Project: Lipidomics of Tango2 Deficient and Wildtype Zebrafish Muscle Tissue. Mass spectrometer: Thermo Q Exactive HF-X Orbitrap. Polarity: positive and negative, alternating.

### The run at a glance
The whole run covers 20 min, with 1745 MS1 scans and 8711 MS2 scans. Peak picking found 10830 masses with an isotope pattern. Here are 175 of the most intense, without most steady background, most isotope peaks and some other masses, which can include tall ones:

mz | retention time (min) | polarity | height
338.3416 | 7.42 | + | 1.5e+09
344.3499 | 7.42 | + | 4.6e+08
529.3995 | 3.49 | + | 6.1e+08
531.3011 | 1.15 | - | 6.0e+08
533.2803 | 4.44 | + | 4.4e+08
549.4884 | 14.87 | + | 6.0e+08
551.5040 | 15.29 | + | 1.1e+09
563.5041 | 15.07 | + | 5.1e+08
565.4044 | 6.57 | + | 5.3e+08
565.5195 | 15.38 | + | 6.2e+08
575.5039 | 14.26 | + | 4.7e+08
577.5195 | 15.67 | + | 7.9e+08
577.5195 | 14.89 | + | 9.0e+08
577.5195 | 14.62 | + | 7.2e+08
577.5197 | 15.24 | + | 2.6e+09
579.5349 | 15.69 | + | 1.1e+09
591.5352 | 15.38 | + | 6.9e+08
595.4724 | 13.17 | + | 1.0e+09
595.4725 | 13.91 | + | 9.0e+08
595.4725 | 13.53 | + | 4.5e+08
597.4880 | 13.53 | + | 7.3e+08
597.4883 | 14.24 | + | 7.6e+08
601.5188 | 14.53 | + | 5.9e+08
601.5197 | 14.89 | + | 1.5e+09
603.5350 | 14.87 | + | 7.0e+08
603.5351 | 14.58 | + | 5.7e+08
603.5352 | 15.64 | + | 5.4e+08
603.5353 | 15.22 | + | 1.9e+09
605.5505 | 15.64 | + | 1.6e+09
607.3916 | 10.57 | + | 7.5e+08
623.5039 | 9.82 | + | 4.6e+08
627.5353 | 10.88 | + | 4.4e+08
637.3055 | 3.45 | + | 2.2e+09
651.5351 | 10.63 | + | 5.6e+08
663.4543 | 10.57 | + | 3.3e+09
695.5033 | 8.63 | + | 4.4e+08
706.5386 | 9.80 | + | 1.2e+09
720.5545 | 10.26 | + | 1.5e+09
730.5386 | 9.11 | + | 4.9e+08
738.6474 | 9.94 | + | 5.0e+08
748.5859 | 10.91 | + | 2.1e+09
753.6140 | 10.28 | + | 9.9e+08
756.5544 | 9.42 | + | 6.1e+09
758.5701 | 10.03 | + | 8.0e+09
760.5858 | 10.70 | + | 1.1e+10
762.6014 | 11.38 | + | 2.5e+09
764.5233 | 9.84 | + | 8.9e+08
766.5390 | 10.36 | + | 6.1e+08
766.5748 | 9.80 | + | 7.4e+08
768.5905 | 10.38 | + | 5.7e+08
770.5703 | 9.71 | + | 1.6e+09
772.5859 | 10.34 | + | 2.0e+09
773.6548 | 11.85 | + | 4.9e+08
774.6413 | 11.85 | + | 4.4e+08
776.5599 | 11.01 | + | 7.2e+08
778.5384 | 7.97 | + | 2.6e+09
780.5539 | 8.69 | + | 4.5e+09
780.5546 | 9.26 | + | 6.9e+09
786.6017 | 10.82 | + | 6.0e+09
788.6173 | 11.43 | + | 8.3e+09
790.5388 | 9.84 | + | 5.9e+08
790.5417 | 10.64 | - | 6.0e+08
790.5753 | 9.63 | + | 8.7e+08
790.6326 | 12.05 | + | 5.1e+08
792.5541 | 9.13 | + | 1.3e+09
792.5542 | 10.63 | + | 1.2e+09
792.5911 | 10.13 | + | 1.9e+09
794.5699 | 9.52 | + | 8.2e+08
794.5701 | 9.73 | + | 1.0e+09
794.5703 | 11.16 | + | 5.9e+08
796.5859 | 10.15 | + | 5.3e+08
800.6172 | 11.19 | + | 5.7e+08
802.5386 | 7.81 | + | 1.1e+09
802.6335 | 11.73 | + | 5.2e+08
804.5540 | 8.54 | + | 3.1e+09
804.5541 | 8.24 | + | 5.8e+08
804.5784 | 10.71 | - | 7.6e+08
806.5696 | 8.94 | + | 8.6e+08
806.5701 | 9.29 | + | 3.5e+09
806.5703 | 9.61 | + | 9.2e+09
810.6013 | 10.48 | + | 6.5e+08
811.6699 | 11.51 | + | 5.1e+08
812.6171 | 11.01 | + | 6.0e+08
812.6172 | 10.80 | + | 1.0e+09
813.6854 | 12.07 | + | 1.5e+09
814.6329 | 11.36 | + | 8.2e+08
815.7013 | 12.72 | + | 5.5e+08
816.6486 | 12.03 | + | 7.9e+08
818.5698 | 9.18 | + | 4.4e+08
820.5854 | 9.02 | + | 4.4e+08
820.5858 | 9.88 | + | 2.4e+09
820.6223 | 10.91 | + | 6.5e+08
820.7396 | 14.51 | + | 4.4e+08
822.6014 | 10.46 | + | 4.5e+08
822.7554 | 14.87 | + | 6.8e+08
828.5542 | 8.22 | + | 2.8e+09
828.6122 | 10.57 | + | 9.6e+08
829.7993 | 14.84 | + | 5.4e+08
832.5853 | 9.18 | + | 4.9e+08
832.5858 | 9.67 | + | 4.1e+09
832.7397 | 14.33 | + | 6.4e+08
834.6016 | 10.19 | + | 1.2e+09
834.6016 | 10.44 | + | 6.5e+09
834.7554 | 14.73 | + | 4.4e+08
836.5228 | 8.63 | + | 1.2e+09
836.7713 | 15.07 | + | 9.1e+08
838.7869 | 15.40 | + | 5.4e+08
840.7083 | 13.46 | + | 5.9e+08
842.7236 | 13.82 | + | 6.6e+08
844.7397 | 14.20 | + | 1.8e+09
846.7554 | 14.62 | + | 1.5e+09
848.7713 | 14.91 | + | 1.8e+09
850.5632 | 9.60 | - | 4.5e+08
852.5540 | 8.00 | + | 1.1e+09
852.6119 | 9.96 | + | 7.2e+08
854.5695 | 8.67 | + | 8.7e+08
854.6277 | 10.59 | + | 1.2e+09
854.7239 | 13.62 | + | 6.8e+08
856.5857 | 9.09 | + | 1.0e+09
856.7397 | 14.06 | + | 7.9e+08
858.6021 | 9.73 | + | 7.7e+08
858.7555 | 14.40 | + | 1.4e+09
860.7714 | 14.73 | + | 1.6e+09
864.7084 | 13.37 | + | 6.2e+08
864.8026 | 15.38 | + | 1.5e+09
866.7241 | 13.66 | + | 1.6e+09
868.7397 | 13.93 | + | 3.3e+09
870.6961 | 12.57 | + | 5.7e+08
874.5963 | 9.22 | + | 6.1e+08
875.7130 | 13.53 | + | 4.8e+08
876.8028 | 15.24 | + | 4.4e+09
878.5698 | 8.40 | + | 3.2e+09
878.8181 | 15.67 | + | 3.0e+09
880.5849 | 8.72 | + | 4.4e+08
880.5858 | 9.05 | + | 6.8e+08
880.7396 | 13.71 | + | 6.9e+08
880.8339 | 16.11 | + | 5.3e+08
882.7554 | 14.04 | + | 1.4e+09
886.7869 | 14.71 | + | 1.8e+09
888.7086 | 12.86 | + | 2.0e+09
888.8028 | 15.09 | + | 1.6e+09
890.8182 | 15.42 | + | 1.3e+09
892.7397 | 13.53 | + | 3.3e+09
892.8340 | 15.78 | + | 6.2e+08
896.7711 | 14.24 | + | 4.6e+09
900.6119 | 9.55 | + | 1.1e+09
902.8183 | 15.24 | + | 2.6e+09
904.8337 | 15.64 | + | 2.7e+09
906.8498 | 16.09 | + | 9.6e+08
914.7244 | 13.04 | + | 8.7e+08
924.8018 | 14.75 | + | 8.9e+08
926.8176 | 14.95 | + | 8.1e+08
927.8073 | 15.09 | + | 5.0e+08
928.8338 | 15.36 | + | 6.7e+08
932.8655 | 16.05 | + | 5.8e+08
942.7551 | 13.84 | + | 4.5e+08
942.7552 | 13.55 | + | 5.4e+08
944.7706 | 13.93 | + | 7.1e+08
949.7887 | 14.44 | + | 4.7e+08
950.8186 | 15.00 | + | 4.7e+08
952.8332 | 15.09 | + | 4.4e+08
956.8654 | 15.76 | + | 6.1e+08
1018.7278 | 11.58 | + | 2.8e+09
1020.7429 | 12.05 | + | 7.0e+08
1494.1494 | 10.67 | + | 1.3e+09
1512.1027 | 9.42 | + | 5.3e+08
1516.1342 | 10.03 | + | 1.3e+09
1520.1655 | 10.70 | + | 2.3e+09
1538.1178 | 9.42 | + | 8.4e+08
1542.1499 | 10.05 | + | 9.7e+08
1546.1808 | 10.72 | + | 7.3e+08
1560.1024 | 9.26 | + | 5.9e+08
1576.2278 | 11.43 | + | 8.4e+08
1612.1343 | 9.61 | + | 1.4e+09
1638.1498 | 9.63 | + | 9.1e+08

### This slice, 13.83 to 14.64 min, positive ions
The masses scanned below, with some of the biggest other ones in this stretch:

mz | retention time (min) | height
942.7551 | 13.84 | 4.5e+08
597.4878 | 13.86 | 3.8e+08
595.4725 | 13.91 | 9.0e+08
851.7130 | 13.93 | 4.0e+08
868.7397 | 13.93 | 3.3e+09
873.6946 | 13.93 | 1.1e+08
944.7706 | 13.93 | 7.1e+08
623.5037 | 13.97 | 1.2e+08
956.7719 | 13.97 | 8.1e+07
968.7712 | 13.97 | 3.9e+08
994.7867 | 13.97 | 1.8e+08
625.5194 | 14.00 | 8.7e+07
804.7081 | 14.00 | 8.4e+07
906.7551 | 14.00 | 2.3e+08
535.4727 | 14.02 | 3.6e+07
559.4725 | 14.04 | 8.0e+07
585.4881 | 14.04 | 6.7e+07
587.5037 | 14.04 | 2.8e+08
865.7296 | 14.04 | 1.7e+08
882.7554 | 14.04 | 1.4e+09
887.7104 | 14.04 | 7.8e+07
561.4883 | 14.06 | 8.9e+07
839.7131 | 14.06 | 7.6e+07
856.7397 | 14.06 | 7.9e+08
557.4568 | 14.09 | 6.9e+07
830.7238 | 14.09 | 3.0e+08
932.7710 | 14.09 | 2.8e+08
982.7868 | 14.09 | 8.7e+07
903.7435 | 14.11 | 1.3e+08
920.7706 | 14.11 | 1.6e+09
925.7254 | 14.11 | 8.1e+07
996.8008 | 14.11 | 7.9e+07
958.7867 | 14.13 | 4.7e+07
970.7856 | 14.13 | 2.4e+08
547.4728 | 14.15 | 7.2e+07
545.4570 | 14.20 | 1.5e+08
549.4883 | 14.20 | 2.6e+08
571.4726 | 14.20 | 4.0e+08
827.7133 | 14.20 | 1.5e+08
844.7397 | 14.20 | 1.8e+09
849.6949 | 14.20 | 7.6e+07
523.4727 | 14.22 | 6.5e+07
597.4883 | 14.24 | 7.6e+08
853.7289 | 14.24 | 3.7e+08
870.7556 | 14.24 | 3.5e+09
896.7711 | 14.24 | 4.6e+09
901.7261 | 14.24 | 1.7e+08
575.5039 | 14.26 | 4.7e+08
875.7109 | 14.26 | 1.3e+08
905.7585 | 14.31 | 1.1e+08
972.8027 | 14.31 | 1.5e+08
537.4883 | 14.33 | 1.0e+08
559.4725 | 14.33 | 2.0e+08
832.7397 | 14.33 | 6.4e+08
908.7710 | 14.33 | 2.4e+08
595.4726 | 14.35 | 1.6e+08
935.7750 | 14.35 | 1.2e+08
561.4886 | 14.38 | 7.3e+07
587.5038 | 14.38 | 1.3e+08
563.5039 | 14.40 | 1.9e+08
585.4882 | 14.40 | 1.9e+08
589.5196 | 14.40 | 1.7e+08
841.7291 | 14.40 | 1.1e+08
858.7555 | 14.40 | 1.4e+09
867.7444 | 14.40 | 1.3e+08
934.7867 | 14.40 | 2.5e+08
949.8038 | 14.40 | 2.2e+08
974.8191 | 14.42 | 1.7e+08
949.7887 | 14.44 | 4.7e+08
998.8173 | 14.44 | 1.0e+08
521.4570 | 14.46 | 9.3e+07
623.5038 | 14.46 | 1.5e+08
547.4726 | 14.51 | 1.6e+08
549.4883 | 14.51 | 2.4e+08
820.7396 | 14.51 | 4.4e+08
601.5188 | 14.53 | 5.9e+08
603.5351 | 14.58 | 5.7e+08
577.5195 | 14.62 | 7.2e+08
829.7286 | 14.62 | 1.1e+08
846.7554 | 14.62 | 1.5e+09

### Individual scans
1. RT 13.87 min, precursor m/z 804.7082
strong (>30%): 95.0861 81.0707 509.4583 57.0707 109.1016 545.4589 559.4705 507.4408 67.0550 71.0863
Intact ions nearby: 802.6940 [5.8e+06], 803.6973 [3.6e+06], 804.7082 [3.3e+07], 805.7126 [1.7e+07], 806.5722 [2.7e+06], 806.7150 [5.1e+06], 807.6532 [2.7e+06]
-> [M+NH4]+ of TG 47:3, C50H90O6 (rule-based lipid annotation).
Peak assignments:
- 57.0707 = C4H9+
- 67.0550 = C5H7+
- 71.0863 = C5H11+
- 81.0707 = C6H9+
- 95.0861 = C7H11+
- 109.1016 = C8H13+
- 509.4583 = C32H61O4+
- 545.4589 = C35H61O4+

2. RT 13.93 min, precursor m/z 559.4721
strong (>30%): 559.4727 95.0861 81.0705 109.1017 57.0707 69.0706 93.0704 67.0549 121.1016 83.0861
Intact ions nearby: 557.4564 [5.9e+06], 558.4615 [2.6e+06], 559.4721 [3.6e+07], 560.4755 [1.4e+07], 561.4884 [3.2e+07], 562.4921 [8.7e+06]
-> Best ion formula, uncertain: C36H63O4+. Confidence 0.82.
Peak assignments:
- 57.0707 = C4H9+
- 67.0549 = C5H7+
- 69.0706 = C5H9+
- 81.0705 = C6H9+
- 83.0861 = C6H11+
- 93.0704 = C7H9+
- 95.0861 = C7H11+
- 109.1017 = C8H13+
- 121.1016 = C9H13+
- 559.4727 = C36H63O4+ precursor

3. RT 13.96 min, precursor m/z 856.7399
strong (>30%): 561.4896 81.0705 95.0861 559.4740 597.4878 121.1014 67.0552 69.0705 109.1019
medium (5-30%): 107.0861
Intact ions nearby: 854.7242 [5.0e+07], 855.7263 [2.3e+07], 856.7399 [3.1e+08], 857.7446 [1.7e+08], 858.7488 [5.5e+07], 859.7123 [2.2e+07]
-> Lipid: TG 51:5 (C54H94O6, [M+NH4]+).
Peak assignments:
- 67.0552 = C5H7+
- 69.0705 = C5H9+
- 81.0705 = C6H9+
- 95.0861 = C7H11+
- 107.0861 = C8H11+
- 109.1019 = C8H13+
- 121.1014 = C9H13+
- 559.4740 = C36H63O4+
- 561.4896 = C36H65O4+

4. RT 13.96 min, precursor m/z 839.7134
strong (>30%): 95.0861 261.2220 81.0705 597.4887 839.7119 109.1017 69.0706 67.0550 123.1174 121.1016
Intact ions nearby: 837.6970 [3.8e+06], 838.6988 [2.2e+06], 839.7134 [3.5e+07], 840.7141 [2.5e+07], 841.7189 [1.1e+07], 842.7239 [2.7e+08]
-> Comes out with scan 3, and the two masses fit one molecule, C54H94O6, as [M+NH4]+ there and [M+H]+ here. The ion is then C54H95O6+.
Peak assignments:
- 67.0550 = C5H7+
- 69.0706 = C5H9+
- 81.0705 = C6H9+
- 95.0861 = C7H11+
- 109.1017 = C8H13+
- 121.1016 = C9H13+
- 123.1174 = C9H15+
- 261.2220 = C18H29O+
- 597.4887 = C39H65O4+
- 839.7119 = C54H95O6+ precursor

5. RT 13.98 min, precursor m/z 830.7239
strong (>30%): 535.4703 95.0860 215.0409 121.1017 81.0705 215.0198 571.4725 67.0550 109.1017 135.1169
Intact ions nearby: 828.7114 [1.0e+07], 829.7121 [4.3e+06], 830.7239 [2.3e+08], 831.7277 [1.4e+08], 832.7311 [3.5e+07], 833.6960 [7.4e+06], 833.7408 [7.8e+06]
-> The ion is C52H96NO6+. Confidence 0.99.
Peak assignments:
- 67.0550 = C5H7+
- 81.0705 = C6H9+
- 95.0860 = C7H11+
- 109.1017 = C8H13+
- 121.1017 = C9H13+
- 135.1169 = C10H15+
- 571.4725 = C37H63O4+

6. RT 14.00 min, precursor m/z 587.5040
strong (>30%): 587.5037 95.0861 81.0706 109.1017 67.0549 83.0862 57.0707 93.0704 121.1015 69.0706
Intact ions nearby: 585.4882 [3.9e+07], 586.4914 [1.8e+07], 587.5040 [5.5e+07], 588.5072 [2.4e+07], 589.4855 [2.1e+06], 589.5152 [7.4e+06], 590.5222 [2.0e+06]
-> The ion is C38H67O4+. Confidence 0.97.
Peak assignments:
- 57.0707 = C4H9+
- 67.0549 = C5H7+
- 69.0706 = C5H9+
- 81.0706 = C6H9+
- 83.0862 = C6H11+
- 93.0704 = C7H9+
- 95.0861 = C7H11+
- 109.1017 = C8H13+
- 121.1015 = C9H13+
- 587.5037 = C38H67O4+ precursor

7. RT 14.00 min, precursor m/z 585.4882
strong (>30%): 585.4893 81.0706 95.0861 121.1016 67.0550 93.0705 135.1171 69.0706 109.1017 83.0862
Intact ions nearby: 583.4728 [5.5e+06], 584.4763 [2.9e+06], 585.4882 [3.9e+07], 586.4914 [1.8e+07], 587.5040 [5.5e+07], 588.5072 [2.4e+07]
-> The ion is C38H65O4+. Confidence 0.98.
Peak assignments:
- 67.0550 = C5H7+
- 69.0706 = C5H9+
- 81.0706 = C6H9+
- 83.0862 = C6H11+
- 93.0705 = C7H9+
- 95.0861 = C7H11+
- 109.1017 = C8H13+
- 121.1016 = C9H13+
- 135.1171 = C10H15+
- 585.4893 = C38H65O4+ precursor

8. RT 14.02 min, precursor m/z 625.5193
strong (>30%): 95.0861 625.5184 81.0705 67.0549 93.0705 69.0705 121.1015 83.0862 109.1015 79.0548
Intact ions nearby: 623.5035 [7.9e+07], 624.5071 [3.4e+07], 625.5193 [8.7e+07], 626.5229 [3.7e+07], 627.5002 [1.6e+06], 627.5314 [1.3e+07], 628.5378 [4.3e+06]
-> The ion is C41H69O4+. Confidence 0.99. Class: Glycerolipids.
Peak assignments:
- 67.0549 = C5H7+
- 69.0705 = C5H9+
- 79.0548 = C6H7+
- 81.0705 = C6H9+
- 83.0862 = C6H11+
- 93.0705 = C7H9+
- 95.0861 = C7H11+
- 109.1015 = C8H13+
- 121.1015 = C9H13+
- 625.5184 = C41H69O4+ precursor

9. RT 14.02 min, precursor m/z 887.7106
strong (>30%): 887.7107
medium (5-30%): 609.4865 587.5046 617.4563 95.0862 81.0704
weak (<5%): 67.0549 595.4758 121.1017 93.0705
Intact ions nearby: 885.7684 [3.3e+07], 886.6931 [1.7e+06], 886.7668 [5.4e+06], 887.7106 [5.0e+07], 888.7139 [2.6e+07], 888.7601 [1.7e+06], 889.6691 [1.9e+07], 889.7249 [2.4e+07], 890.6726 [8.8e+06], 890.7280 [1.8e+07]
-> Best ion formula, uncertain: C56H96NaO6+.
Peak assignments:
- 67.0549 = C5H7+
- 81.0704 = C6H9+
- 93.0705 = C7H9+
- 95.0862 = C7H11+
- 121.1017 = C9H13+
- 595.4758 = C39H63O4+
- 609.4865 = C38H66NaO4+
- 617.4563 = C39H62NaO4+
- 887.7107 = C56H96NaO6+ precursor

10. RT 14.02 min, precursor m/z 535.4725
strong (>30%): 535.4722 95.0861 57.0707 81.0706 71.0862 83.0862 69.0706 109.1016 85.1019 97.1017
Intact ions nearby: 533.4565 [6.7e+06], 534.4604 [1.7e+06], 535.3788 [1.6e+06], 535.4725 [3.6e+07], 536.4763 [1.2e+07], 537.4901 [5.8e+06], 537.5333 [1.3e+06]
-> The ion is C34H63O4+. Confidence 1.00.
Peak assignments:
- 57.0707 = C4H9+
- 69.0706 = C5H9+
- 71.0862 = C5H11+
- 81.0706 = C6H9+
- 83.0862 = C6H11+
- 85.1019 = C6H13+
- 95.0861 = C7H11+
- 97.1017 = C7H13+
- 109.1016 = C8H13+
- 535.4722 = C34H63O4+ precursor

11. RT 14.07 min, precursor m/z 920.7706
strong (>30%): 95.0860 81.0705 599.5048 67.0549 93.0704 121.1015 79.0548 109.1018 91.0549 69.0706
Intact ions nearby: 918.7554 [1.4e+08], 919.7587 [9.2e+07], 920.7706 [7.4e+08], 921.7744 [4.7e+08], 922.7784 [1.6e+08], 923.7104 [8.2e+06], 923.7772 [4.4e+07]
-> Best ion formula, uncertain: C59H102NO6+.
Peak assignments:
- 67.0549 = C5H7+
- 69.0706 = C5H9+
- 79.0548 = C6H7+
- 81.0705 = C6H9+
- 91.0549 = C7H7+
- 93.0704 = C7H9+
- 95.0860 = C7H11+
- 109.1018 = C8H13+
- 121.1015 = C9H13+
- 599.5048 = C39H67O4+

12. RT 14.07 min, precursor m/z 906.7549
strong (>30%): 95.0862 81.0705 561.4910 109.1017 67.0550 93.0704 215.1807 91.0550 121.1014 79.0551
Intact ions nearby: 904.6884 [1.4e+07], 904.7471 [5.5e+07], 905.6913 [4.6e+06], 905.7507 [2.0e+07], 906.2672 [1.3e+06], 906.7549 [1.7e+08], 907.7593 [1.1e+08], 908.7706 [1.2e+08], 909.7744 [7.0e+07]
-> Best ion formula, uncertain: C58H100NO6+.
Peak assignments:
- 67.0550 = C5H7+
- 79.0551 = C6H7+
- 81.0705 = C6H9+
- 91.0550 = C7H7+
- 93.0704 = C7H9+
- 95.0862 = C7H11+
- 109.1017 = C8H13+
- 121.1014 = C9H13+
- 215.1807 = C16H23+
- 561.4910 = C36H65O4+

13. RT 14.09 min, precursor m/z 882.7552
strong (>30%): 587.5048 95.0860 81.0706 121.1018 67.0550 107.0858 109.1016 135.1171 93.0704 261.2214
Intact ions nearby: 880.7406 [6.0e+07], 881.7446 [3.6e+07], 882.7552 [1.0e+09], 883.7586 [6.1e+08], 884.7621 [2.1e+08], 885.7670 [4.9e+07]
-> Comes out with scan 9, and the two masses fit one molecule, C56H96O6, as [M+Na]+ there and [M+NH4]+ here. Lipid: TG 53:6 (C56H96O6, [M+NH4]+).
Peak assignments:
- 67.0550 = C5H7+
- 81.0706 = C6H9+
- 93.0704 = C7H9+
- 95.0860 = C7H11+
- 107.0858 = C8H11+
- 109.1016 = C8H13+
- 121.1018 = C9H13+
- 135.1171 = C10H15+
- 587.5048 = C38H67O4+

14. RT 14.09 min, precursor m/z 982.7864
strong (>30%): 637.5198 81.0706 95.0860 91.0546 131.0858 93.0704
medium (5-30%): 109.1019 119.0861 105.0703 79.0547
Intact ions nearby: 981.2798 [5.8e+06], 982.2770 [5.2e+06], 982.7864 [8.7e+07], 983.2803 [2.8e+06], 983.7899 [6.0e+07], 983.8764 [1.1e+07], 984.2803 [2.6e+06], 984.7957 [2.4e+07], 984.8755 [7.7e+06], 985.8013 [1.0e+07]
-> Ion C64H104NO6+, likely [M+NH4]+ of C64H100O6; structure open. Confidence 0.97. Class: Glycerolipids.
Peak assignments:
- 79.0547 = C6H7+
- 81.0706 = C6H9+
- 91.0546 = C7H7+
- 93.0704 = C7H9+
- 95.0860 = C7H11+
- 105.0703 = C8H9+
- 109.1019 = C8H13+
- 119.0861 = C9H11+
- 131.0858 = C10H11+
- 637.5198 = C42H69O4+

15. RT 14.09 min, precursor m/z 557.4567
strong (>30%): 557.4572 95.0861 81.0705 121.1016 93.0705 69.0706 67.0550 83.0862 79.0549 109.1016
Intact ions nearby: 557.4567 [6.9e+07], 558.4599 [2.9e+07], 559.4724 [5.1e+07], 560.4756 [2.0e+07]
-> Best ion formula, uncertain: C34H62NaO4+. This ion alone may not settle the call. Confidence 0.78.
Peak assignments:
- 67.0550 = C5H7+
- 69.0706 = C5H9+
- 79.0549 = C6H7+
- 81.0705 = C6H9+
- 83.0862 = C6H11+
- 93.0705 = C7H9+
- 95.0861 = C7H11+
- 109.1016 = C8H13+
- 121.1016 = C9H13+
- 557.4572 = C34H62NaO4+ precursor

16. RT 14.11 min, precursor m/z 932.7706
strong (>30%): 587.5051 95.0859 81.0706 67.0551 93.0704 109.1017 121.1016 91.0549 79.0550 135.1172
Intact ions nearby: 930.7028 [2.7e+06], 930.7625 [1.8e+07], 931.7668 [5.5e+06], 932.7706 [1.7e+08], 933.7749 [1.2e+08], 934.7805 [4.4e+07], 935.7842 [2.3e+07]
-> Ion C60H102NO6+, likely [M+NH4]+ of C60H98O6; structure open. Confidence 0.96.
Peak assignments:
- 67.0551 = C5H7+
- 79.0550 = C6H7+
- 81.0706 = C6H9+
- 91.0549 = C7H7+
- 93.0704 = C7H9+
- 95.0859 = C7H11+
- 109.1017 = C8H13+
- 121.1016 = C9H13+
- 135.1172 = C10H15+
- 587.5051 = C38H67O4+

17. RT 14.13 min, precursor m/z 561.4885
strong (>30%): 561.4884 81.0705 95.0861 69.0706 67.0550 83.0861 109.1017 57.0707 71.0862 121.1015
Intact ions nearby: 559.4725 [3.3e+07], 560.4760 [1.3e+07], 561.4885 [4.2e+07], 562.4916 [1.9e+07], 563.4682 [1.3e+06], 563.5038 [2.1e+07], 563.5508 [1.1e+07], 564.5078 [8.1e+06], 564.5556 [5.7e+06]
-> Comes out with scan 3, whose fragments include this mass, so it may be a piece formed before the scan. Going by this scan only: The ion is C36H65O4+. Confidence 1.00.
Peak assignments:
- 57.0707 = C4H9+
- 67.0550 = C5H7+
- 69.0706 = C5H9+
- 71.0862 = C5H11+
- 81.0705 = C6H9+
- 83.0861 = C6H11+
- 95.0861 = C7H11+
- 109.1017 = C8H13+
- 121.1015 = C9H13+
- 561.4884 = C36H65O4+ precursor

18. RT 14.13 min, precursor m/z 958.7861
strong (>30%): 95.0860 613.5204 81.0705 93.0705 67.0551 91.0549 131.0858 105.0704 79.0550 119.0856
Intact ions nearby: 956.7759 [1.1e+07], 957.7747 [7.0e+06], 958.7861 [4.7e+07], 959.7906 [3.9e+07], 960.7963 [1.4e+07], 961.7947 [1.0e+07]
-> Ion C62H104NO6+, likely [M+NH4]+ of C62H100O6; structure open. Confidence 0.97.
Peak assignments:
- 67.0551 = C5H7+
- 79.0550 = C6H7+
- 81.0705 = C6H9+
- 91.0549 = C7H7+
- 93.0705 = C7H9+
- 95.0860 = C7H11+
- 105.0704 = C8H9+
- 119.0856 = C9H11+
- 131.0858 = C10H11+
- 613.5204 = C40H69O4+

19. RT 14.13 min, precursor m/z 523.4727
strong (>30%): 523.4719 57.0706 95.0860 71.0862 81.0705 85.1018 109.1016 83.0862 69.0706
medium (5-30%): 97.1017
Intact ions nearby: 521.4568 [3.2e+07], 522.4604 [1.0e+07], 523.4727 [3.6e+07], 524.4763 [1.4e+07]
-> The ion is C33H63O4+. Confidence 1.00. Class: Glycerolipids.
Peak assignments:
- 57.0706 = C4H9+
- 69.0706 = C5H9+
- 71.0862 = C5H11+
- 81.0705 = C6H9+
- 83.0862 = C6H11+
- 85.1018 = C6H13+
- 95.0860 = C7H11+
- 97.1017 = C7H13+
- 109.1016 = C8H13+
- 523.4719 = C33H63O4+ precursor

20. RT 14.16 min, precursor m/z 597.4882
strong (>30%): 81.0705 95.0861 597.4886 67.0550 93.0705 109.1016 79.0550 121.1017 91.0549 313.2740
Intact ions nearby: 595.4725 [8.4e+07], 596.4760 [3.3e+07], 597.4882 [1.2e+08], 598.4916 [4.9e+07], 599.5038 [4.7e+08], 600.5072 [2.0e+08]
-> Best ion formula, uncertain: C39H65O4+.
Peak assignments:
- 67.0550 = C5H7+
- 79.0550 = C6H7+
- 81.0705 = C6H9+
- 91.0549 = C7H7+
- 93.0705 = C7H9+
- 95.0861 = C7H11+
- 109.1016 = C8H13+
- 121.1017 = C9H13+
- 313.2740 = C19H37O3+
- 597.4886 = C39H65O4+ precursor

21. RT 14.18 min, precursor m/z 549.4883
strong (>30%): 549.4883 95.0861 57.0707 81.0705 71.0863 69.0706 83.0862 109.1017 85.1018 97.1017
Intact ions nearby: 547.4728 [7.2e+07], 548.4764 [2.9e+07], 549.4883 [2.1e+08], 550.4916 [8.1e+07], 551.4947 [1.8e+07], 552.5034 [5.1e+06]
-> The ion is C35H65O4+. Confidence 1.00.
Peak assignments:
- 57.0707 = C4H9+
- 69.0706 = C5H9+
- 71.0863 = C5H11+
- 81.0705 = C6H9+
- 83.0862 = C6H11+
- 85.1018 = C6H13+
- 95.0861 = C7H11+
- 97.1017 = C7H13+
- 109.1017 = C8H13+
- 549.4883 = C35H65O4+ precursor

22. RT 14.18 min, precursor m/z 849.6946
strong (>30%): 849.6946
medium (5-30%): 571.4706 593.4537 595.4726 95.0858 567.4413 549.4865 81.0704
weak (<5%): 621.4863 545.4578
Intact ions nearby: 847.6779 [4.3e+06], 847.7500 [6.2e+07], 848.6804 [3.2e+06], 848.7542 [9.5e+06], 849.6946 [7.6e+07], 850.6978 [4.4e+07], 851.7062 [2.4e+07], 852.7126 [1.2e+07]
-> Best ion formula, uncertain: C53H94NaO6+.
Peak assignments:
- 81.0704 = C6H9+
- 95.0858 = C7H11+
- 549.4865 = C33H66NaO4+
- 571.4706 = C35H64NaO4+
- 621.4863 = C39H66NaO4+
- 849.6946 = C53H94NaO6+ precursor

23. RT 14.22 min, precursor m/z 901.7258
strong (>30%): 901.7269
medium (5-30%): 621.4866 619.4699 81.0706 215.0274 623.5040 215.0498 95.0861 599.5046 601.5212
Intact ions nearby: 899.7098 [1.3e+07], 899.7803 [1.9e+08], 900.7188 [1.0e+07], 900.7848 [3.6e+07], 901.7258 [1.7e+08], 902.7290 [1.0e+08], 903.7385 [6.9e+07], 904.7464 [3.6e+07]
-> Best ion formula, uncertain: C57H98NaO6+.
Peak assignments:
- 81.0706 = C6H9+
- 95.0861 = C7H11+
- 621.4866 = C39H66NaO4+
- 901.7269 = C57H98NaO6+ precursor

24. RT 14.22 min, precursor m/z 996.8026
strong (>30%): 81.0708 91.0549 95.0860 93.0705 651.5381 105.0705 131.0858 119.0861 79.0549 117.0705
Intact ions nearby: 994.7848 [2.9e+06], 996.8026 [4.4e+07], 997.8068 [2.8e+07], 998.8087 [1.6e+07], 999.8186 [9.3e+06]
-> Best ion formula, uncertain: C65H106NO6+.
Peak assignments:
- 79.0549 = C6H7+
- 81.0708 = C6H9+
- 91.0549 = C7H7+
- 93.0705 = C7H9+
- 95.0860 = C7H11+
- 105.0705 = C8H9+
- 117.0705 = C9H9+
- 119.0861 = C9H11+
- 131.0858 = C10H11+
- 651.5381 = C43H71O4+

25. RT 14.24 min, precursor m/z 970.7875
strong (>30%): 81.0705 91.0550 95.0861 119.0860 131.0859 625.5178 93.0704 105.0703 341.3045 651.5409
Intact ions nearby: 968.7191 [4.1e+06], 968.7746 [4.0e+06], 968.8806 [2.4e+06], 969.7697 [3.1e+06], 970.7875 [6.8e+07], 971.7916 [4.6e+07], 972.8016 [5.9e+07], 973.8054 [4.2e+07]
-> The ion is C63H104NO6+. Confidence 1.00. Class: Glycerolipids.
Peak assignments:
- 81.0705 = C6H9+
- 91.0550 = C7H7+
- 93.0704 = C7H9+
- 95.0861 = C7H11+
- 105.0703 = C8H9+
- 119.0860 = C9H11+
- 131.0859 = C10H11+
- 651.5409 = C46H69NO+•

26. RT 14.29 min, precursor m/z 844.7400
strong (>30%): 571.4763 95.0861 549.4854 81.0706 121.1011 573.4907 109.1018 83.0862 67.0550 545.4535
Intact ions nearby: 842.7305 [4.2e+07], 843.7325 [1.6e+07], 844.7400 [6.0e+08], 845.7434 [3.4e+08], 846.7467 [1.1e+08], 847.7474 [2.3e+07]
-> Appears at about the same time as scan 22, and together they fit one molecule, C53H94O6, as [M+Na]+ there and [M+NH4]+ here. So this ion is probably C53H98NO6+.
Peak assignments:
- 67.0550 = C5H7+
- 81.0706 = C6H9+
- 83.0862 = C6H11+
- 95.0861 = C7H11+
- 109.1018 = C8H13+
- 121.1011 = C9H13+
- 571.4763 = C37H63O4+
- 573.4907 = C37H65O4+

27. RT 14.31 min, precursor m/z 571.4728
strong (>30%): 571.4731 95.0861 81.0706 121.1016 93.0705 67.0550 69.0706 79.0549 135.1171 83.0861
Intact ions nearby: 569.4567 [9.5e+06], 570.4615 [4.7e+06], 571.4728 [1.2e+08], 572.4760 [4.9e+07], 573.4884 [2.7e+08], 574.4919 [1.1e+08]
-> The ion is C37H63O4+. Confidence 0.93.
Peak assignments:
- 67.0550 = C5H7+
- 69.0706 = C5H9+
- 79.0549 = C6H7+
- 81.0706 = C6H9+
- 83.0861 = C6H11+
- 93.0705 = C7H9+
- 95.0861 = C7H11+
- 121.1016 = C9H13+
- 135.1171 = C10H15+
- 571.4731 = C37H63O4+ precursor

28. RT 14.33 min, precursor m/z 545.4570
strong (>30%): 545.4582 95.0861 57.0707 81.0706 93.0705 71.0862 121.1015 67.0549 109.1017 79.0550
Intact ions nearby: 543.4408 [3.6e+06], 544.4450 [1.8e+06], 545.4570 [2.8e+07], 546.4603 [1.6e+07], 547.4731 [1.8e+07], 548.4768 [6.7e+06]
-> Best ion formula, uncertain: C35H61O4+. Confidence 0.70.
Peak assignments:
- 57.0707 = C4H9+
- 67.0549 = C5H7+
- 71.0862 = C5H11+
- 79.0550 = C6H7+
- 81.0706 = C6H9+
- 93.0705 = C7H9+
- 95.0861 = C7H11+
- 109.1017 = C8H13+
- 121.1015 = C9H13+
- 545.4582 = C35H61O4+ precursor

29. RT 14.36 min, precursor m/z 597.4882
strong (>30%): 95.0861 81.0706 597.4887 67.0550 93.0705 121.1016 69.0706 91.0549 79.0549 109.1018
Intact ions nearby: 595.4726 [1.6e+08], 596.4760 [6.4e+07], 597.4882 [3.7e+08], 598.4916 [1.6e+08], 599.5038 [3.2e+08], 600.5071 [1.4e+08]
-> The ion is C39H65O4+. Confidence 1.00.
Peak assignments:
- 67.0550 = C5H7+
- 69.0706 = C5H9+
- 79.0549 = C6H7+
- 81.0706 = C6H9+
- 91.0549 = C7H7+
- 93.0705 = C7H9+
- 95.0861 = C7H11+
- 109.1018 = C8H13+
- 121.1016 = C9H13+
- 597.4887 = C39H65O4+ precursor

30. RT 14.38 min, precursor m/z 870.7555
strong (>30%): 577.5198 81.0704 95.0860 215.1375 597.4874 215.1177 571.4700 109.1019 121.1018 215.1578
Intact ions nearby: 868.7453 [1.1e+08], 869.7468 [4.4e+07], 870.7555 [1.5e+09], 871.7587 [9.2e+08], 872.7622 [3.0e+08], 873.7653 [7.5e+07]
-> Ion C55H100NO6+, likely [M+NH4]+ of C55H96O6; structure open. Confidence 0.97. Class: Glycerolipids.
Peak assignments:
- 81.0704 = C6H9+
- 95.0860 = C7H11+
- 109.1019 = C8H13+
- 121.1018 = C9H13+
- 577.5198 = C37H69O4+

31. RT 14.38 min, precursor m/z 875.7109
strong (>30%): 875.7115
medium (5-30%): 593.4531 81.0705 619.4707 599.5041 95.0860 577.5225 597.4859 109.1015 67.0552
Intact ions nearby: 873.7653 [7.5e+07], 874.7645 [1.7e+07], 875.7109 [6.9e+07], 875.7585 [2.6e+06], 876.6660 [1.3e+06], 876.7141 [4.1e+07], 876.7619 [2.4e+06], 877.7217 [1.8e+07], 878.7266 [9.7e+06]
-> Appears at about the same time as scan 30, and together they fit one molecule, C55H96O6, as [M+NH4]+ there and [M+Na]+ here. So this ion is probably C55H96NaO6+.
Peak assignments:
- 67.0552 = C5H7+
- 81.0705 = C6H9+
- 95.0860 = C7H11+
- 109.1015 = C8H13+
- 577.5225 = C37H69O4+
- 597.4859 = C37H66NaO4+
- 619.4707 = C39H64NaO4+
- 875.7115 = C55H96NaO6+ precursor

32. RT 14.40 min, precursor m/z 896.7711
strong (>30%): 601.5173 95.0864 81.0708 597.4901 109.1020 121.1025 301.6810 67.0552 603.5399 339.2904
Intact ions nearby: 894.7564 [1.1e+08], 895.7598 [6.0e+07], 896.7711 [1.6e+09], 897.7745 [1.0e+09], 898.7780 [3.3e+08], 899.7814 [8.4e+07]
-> The ion is C57H102NO6+. Confidence 0.97.
Peak assignments:
- 67.0552 = C5H7+
- 81.0708 = C6H9+
- 95.0864 = C7H11+
- 109.1020 = C8H13+
- 121.1025 = C9H13+
- 339.2904 = C21H39O3+
- 597.4901 = C39H65O4+
- 603.5399 = C42H69NO+•

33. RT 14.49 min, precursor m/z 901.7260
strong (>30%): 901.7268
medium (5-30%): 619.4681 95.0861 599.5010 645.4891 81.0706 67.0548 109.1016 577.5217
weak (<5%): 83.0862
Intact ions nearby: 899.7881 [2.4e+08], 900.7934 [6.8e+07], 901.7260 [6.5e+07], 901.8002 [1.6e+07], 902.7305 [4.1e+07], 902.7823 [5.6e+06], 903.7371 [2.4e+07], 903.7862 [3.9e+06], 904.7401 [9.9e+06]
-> The ion is C57H98NaO6+. Confidence 0.98. Class: Glycerolipids.
Peak assignments:
- 67.0548 = C5H7+
- 81.0706 = C6H9+
- 83.0862 = C6H11+
- 95.0861 = C7H11+
- 109.1016 = C8H13+
- 577.5217 = C37H69O4+
- 645.4891 = C41H66NaO4+
- 901.7268 = C57H98NaO6+ precursor

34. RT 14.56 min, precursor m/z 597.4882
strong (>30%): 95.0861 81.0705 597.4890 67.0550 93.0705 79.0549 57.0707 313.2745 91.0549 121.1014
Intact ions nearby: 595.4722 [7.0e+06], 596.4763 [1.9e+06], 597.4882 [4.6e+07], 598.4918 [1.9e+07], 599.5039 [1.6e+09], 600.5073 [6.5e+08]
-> Comes out with scan 32, whose fragments include this mass, so it may be a piece broken off in the ion source. From this scan alone: Best ion formula, uncertain: C39H65O4+.
Peak assignments:
- 57.0707 = C4H9+
- 67.0550 = C5H7+
- 79.0549 = C6H7+
- 81.0705 = C6H9+
- 91.0549 = C7H7+
- 93.0705 = C7H9+
- 95.0861 = C7H11+
- 121.1014 = C9H13+
- 313.2745 = C19H37O3+
- 597.4890 = C39H65O4+ precursor

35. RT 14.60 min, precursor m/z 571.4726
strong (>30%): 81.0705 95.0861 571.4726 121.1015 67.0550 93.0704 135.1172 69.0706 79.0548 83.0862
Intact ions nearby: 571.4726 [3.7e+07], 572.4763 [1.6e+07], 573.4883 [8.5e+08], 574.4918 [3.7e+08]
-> The ion is C35H64NaO4+. This ion alone may not settle the call. Confidence 0.92.
Peak assignments:
- 67.0550 = C5H7+
- 69.0706 = C5H9+
- 79.0548 = C6H7+
- 81.0705 = C6H9+
- 83.0862 = C6H11+
- 93.0704 = C7H9+
- 95.0861 = C7H11+
- 121.1015 = C9H13+
- 135.1172 = C10H15+
- 571.4726 = C35H64NaO4+ precursor

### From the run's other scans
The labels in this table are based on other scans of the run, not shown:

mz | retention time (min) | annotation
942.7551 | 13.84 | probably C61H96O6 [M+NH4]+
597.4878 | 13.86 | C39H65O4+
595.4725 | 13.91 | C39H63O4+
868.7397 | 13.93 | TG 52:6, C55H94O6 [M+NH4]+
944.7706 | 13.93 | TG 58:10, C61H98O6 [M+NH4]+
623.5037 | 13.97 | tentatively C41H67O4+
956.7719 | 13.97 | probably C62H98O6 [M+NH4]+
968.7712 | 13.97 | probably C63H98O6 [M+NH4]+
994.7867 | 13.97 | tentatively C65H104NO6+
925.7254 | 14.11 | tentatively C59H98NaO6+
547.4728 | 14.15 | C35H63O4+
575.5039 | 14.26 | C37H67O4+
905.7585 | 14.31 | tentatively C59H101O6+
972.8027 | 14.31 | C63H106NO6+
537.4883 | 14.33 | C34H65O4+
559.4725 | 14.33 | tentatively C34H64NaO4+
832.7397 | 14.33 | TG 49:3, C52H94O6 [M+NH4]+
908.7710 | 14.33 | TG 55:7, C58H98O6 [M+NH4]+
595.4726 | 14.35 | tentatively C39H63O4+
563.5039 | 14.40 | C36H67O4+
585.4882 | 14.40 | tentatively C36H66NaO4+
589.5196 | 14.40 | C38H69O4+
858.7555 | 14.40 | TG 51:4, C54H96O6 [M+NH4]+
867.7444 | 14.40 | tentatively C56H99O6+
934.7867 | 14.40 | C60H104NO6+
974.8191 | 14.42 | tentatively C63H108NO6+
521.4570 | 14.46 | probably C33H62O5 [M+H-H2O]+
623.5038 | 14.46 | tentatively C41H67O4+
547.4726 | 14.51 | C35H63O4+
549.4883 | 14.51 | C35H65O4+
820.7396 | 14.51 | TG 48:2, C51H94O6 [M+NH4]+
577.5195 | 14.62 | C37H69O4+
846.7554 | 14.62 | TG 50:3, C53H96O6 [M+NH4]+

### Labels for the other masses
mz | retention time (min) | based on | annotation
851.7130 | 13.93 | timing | probably [M+H]+ of the molecule that gives 868.7397 (TG 52:6)
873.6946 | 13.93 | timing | probably [M+Na]+ of the molecule that gives 868.7397 (TG 52:6)
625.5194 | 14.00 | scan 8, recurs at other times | C41H69O4+ (perhaps background, or a peak's tail)
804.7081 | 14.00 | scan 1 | TG 47:3, C50H90O6 [M+NH4]+
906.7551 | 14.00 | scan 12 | tentatively C58H100NO6+
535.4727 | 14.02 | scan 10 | C34H63O4+
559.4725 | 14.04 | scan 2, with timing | C36H63O4+, probably an in-source fragment of the molecule that gives 856.7397 (TG 51:5)
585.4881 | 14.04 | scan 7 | C38H65O4+
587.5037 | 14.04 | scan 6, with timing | C38H67O4+, probably an in-source fragment of the molecule that gives 882.7554 (TG 53:6)
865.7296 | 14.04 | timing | probably [M+H]+ of the molecule that gives 882.7554 (TG 53:6)
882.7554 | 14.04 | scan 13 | TG 53:6, C56H96O6 [M+NH4]+
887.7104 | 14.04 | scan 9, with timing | probably [M+Na]+ of the molecule that gives 882.7554 (TG 53:6)
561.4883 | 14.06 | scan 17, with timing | C36H65O4+, probably an in-source fragment of the molecule that gives 856.7397 (TG 51:5)
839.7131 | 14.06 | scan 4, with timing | probably [M+H]+ of the molecule that gives 856.7397 (TG 51:5)
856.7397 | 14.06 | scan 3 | TG 51:5, C54H94O6 [M+NH4]+
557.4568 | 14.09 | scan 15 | tentatively C34H62NaO4+
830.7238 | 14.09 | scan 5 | C52H96NO6+
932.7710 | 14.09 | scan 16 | probably C60H98O6 [M+NH4]+
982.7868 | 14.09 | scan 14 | probably C64H100O6 [M+NH4]+
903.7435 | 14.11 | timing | probably [M+H]+ of the molecule that gives 925.7254 (tentatively C59H98O6)
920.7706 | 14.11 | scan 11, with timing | probably [M+NH4]+ of the molecule that gives 925.7254 (tentatively C59H98O6)
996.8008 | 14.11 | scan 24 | tentatively C65H106NO6+
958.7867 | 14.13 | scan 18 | probably C62H100O6 [M+NH4]+
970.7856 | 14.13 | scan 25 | C63H104NO6+
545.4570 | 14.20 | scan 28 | tentatively C35H61O4+
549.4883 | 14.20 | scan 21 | C35H65O4+
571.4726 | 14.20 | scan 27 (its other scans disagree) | C37H63O4+
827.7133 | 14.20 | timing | probably [M+H]+ of the molecule that gives 844.7397 (C53H94O6)
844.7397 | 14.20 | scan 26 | probably C53H94O6 [M+NH4]+
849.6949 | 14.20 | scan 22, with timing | probably [M+Na]+ of the molecule that gives 844.7397 (C53H94O6)
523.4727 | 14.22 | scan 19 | C33H63O4+
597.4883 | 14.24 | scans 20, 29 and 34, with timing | C39H65O4+, probably an in-source fragment of the molecule that gives 896.7711 (C57H102NO6+)
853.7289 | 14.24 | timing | probably [M+H]+ of the molecule that gives 870.7556 (C55H96O6)
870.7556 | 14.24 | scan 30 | probably C55H96O6 [M+NH4]+
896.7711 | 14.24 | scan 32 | C57H102NO6+
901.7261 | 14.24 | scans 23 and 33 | tentatively C57H98NaO6+
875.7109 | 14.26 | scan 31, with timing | probably [M+Na]+ of the molecule that gives 870.7556 (C55H96O6)
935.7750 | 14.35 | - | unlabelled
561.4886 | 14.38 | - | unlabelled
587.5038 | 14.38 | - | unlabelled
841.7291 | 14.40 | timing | probably [M+H]+ of the molecule that gives 858.7555 (TG 51:4)
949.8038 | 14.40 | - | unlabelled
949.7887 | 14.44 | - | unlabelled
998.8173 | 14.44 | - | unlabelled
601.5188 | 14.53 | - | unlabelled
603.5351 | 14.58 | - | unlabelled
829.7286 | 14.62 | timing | probably [M+H]+ of the molecule that gives 846.7554 (TG 50:3)

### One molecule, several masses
- At 13.93 min, 3 masses probably come from one molecule, TG 52:6 (C55H94O6): 868.7397 [M+NH4]+, 851.7130 [M+H]+ and 873.6946 [M+Na]+.
- At 14.04 min, 4 masses probably come from one molecule, TG 53:6 (C56H96O6): 882.7554 [M+NH4]+, 865.7296 [M+H]+, 887.7104 [M+Na]+ and 587.5037 fragment.
- At 14.06 min, 4 masses probably come from one molecule, TG 51:5 (C54H94O6): 856.7397 [M+NH4]+, 839.7131 [M+H]+, 559.4725 fragment and 561.4883 fragment.
- At 14.11 min, 3 masses probably come from one molecule, C59H98O6: 925.7254 [M+Na]+, 903.7435 [M+H]+ and 920.7706 [M+NH4]+.
- At 14.20 min, 3 masses probably come from one molecule, C53H94O6: 844.7397 [M+NH4]+, 827.7133 [M+H]+ and 849.6949 [M+Na]+.
- At 14.24 min, 3 masses probably come from one molecule, C55H96O6: 870.7556 [M+NH4]+, 853.7289 [M+H]+ and 875.7109 [M+Na]+.
- At 14.40 min, 2 masses probably come from one molecule, TG 51:4 (C54H96O6): 858.7555 [M+NH4]+ and 841.7291 [M+H]+.
- At 14.62 min, 2 masses probably come from one molecule, TG 50:3 (C53H96O6): 846.7554 [M+NH4]+ and 829.7286 [M+H]+.